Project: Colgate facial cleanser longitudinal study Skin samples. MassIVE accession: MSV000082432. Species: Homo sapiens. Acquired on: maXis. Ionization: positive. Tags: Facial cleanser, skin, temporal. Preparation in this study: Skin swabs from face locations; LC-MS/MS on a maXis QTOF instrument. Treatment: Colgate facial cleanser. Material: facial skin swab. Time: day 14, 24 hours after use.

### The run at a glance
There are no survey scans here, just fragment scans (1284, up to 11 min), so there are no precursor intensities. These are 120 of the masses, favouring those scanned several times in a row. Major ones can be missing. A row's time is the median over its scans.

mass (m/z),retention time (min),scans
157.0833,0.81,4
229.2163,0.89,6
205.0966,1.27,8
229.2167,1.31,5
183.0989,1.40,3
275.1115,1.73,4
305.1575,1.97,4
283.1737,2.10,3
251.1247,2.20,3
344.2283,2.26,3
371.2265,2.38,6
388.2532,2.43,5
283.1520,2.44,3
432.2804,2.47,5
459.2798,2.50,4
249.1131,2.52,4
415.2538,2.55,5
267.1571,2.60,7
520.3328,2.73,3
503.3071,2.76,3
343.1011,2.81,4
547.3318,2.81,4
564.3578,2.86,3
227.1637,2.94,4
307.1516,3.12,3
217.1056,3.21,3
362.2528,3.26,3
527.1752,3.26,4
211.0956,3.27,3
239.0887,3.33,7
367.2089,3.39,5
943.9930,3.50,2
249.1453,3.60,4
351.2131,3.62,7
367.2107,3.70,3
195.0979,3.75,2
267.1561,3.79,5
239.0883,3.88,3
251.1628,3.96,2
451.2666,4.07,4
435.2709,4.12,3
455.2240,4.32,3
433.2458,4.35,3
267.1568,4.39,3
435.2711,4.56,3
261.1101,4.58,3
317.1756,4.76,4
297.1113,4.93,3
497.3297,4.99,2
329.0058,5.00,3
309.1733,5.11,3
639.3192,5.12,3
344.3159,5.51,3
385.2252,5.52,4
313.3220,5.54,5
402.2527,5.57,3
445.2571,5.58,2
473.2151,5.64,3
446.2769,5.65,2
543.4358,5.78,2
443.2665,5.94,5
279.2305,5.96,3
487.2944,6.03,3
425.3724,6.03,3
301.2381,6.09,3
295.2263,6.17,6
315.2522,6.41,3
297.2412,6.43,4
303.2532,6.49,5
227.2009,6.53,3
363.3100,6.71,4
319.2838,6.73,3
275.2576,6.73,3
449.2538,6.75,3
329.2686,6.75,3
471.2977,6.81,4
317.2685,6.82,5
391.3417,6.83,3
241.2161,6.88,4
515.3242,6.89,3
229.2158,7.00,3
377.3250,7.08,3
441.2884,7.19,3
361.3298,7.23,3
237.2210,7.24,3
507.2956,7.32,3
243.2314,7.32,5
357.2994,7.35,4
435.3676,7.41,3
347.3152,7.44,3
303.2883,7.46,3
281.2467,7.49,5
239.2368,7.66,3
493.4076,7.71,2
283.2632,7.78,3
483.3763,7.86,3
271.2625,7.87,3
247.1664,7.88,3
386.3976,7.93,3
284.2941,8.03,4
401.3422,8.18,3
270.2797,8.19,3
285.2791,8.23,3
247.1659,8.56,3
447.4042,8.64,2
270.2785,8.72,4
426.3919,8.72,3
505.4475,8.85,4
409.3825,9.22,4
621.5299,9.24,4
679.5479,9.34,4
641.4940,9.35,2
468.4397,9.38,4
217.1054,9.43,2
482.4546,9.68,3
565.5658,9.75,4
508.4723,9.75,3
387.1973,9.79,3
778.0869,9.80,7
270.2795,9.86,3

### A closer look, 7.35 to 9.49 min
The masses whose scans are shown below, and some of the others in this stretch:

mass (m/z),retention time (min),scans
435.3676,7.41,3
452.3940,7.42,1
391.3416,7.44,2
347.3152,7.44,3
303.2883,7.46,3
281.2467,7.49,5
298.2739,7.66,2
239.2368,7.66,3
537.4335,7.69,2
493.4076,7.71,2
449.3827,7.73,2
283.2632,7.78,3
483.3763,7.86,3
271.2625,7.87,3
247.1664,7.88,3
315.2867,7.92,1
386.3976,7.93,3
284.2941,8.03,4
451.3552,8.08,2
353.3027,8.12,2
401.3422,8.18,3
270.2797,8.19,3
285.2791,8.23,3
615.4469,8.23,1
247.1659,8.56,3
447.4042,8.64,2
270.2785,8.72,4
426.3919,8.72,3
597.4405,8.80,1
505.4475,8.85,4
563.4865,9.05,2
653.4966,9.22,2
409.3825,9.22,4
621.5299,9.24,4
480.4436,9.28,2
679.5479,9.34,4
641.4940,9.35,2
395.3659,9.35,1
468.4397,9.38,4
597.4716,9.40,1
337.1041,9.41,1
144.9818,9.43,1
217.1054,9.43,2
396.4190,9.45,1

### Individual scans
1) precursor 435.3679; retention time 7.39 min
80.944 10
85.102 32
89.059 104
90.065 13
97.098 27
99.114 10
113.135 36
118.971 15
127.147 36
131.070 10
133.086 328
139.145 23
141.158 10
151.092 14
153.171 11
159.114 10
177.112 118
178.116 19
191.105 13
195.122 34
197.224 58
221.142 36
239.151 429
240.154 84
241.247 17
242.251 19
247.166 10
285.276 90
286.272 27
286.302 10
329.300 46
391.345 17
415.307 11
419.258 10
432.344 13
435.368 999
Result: Composition C24H51O6+; not identified further. A better scan would help confirm this.

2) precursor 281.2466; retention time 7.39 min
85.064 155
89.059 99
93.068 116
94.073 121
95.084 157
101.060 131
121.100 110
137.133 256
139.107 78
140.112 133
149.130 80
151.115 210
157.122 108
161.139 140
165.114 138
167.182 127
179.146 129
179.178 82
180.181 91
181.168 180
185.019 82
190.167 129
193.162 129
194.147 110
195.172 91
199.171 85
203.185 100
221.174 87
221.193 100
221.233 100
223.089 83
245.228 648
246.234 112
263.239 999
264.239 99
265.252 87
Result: Composition C18H33O2+; not identified further. A better scan would help confirm this.

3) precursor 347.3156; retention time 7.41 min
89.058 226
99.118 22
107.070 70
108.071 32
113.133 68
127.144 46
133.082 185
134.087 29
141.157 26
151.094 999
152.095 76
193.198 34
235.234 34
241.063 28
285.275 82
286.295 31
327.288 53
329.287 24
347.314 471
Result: Composition C20H43O4+; not identified further. A better scan would help confirm this. Much of the strong signal is not assigned to this ion.

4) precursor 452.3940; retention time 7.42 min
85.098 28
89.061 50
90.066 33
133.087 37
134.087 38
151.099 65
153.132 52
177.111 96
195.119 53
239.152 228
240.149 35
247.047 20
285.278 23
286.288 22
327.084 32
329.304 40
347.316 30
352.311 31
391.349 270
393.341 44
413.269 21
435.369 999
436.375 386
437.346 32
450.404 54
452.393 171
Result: [M+NH4]+ of C24H50O6; a weak lead is CCCCCCCCCCCCCCOCCOCCOCCOCCOCCO or something close to it. Class: Organooxygen compounds.
Annotated peaks: 452.393 = precursor | 435.369 = C24H51O6+ (NH3 lost)

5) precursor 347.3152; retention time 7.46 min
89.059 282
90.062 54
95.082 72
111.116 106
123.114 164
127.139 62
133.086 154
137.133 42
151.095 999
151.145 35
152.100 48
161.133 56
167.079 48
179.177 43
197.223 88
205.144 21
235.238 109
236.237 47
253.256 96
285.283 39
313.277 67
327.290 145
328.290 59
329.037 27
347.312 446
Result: Composition C20H43O4+; not identified further. A better scan would help confirm this. Much of the strong signal is not assigned to this ion.

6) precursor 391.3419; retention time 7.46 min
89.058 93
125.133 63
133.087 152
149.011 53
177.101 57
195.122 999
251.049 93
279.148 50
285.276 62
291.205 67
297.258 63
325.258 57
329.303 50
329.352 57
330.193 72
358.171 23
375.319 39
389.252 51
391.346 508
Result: Fragments with one fitting formula: 125.133 C9H17+, 89.058 C4H9O2+. Formula candidates: C22H47O5+, score 0.28. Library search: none.

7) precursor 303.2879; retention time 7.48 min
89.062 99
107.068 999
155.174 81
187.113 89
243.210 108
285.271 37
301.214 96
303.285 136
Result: Composition C18H39O3+; not identified further. A better scan would help confirm this. Much of the strong signal is not assigned to this ion.

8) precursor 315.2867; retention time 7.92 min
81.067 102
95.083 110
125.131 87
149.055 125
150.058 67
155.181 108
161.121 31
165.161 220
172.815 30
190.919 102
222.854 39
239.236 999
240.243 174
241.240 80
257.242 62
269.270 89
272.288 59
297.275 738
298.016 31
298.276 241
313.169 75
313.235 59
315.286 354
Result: Losses from the precursor: H2O to 297.275. Fragments with one fitting formula: 125.131 C9H17+. Formula: undetermined. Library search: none.

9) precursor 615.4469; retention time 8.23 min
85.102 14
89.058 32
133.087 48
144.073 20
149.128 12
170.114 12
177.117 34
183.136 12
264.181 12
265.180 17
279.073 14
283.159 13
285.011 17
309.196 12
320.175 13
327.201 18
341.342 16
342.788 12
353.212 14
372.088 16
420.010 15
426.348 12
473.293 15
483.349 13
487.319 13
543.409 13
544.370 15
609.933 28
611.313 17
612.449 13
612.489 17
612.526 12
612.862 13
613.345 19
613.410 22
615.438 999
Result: Fragments with one fitting formula: 89.058 C4H9O2+, 85.102 C6H13+. Commonly read as 89.058 (polyethylene glycol unit), though other structures fit. Formula: undetermined. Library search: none.

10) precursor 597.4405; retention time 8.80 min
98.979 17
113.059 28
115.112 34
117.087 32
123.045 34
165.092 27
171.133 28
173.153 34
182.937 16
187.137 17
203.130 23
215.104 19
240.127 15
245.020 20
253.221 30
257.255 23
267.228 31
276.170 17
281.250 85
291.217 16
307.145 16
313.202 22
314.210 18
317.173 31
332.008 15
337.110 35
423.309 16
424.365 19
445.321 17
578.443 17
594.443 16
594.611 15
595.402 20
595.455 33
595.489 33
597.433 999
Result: Fragments with one fitting formula: 123.045 C7H7O2+, 115.112 C7H15O+. Formula: undetermined. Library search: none.

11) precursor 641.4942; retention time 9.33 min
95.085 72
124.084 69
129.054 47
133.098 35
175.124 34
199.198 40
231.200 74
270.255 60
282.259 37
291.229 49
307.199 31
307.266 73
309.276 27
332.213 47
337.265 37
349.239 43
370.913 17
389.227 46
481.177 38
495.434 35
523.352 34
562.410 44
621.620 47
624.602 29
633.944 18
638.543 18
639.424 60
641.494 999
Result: Losses from the precursor: C6H10O4 to 495.434. Fragments with one fitting formula: 95.085 C7H11+. Formula: undetermined. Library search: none.

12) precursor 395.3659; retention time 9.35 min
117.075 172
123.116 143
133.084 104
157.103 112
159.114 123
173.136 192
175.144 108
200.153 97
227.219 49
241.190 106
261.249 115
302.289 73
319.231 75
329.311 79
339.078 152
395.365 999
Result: Composition C29H47+; not identified further. A better scan would help confirm this. Much of the strong signal is not assigned to this ion.

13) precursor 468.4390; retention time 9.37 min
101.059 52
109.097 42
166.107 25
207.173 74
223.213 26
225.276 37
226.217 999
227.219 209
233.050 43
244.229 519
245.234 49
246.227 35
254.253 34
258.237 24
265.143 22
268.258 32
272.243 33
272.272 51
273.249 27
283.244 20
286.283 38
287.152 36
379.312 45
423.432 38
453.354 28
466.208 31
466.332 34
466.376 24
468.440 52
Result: Likely formula C29H57NO3 ([M+H]+, ion C29H58NO3+). A better scan would help confirm this.
Annotated peaks: 468.440 = precursor | 244.229 = C14H30NO2+ | 226.217 = C14H28NO+ | 207.173 = C14H23O+ | 101.059 = C5H9O2+

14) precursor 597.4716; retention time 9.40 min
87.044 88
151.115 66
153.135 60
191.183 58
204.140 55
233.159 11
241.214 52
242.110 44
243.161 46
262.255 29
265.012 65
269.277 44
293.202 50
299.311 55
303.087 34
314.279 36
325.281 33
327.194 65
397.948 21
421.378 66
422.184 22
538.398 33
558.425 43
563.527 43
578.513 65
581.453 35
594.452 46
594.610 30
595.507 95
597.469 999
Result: Losses from the precursor: C3H9N to 538.398. Fragments with one fitting formula: 87.044 C4H7O2+. Formula: undetermined. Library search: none.

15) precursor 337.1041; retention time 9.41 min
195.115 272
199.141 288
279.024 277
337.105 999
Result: Ion formula probably C18H18NaO5+.
Annotated peaks: 337.105 = precursor | 279.024 = C14H8NaO5+ (C4H10 lost)

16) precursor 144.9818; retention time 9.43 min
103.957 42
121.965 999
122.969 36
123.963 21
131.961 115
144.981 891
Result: Reads as inorganic or metal-containing ion.

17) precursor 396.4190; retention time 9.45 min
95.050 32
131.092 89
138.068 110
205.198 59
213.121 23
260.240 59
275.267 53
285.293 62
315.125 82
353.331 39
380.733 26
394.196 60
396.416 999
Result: Ion formula probably C26H54NO+. A better scan would help confirm this.

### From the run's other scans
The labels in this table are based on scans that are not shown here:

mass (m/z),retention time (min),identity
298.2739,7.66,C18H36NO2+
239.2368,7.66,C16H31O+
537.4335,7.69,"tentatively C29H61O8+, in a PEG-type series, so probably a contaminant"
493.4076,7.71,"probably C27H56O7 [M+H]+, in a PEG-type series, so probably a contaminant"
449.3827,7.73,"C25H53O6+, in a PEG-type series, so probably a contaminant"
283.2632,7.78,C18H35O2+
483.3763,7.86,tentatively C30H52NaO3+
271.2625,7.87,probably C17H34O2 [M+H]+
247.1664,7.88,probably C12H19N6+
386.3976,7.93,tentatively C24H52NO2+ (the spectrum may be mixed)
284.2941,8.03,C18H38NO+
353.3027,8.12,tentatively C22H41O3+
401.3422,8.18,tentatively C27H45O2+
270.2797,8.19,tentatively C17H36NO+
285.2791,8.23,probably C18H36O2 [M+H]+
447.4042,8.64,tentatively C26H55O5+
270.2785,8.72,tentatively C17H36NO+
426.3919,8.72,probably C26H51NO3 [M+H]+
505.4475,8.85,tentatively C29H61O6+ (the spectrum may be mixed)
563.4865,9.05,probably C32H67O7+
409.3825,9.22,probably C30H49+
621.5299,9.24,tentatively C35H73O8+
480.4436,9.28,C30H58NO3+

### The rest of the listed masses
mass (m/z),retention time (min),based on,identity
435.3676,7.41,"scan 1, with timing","probably [M+H]+ of the molecule that gives 452.3940 (tentatively CCCCCCCCCCCCCCOCCOCCOCCOCCOCCO or an isomer), usually a lab contaminant"
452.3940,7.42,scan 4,"tentatively CCCCCCCCCCCCCCOCCOCCOCCOCCOCCO or an isomer, C24H50O6 [M+NH4]+, usually a lab contaminant"
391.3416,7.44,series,"likely a PEG-type polymer or detergent, one of a series with steps of C2H4O"
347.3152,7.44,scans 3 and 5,"probably C20H43O4+ (the spectrum may be mixed), in a PEG-type series, so probably a contaminant"
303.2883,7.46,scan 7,"probably C18H39O3+ (the spectrum may be mixed), in a PEG-type series, so probably a contaminant"
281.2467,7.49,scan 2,probably C18H33O2+
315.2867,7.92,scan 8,unlabelled
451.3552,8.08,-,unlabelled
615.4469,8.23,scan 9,unlabelled
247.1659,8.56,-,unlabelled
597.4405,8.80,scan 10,unlabelled
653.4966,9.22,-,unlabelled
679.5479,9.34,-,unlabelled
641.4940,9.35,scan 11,unlabelled
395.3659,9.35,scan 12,probably C29H47+ (the spectrum may be mixed)
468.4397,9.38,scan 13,probably C29H57NO3 [M+H]+
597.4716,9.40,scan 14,unlabelled
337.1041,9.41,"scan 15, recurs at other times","tentatively C18H18NaO5+ (perhaps background, or a peak's tail)"
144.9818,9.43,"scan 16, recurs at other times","probably an inorganic or metal-containing ion (perhaps background, or a peak's tail)"
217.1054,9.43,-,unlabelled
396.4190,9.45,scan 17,tentatively C26H54NO+

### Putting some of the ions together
- At 7.42 min, 2 masses probably come from one molecule, tentatively CCCCCCCCCCCCCCOCCOCCOCCOCCOCCO or an isomer (C24H50O6), usually a lab contaminant: 452.3940 [M+NH4]+ and 435.3676 [M+H]+.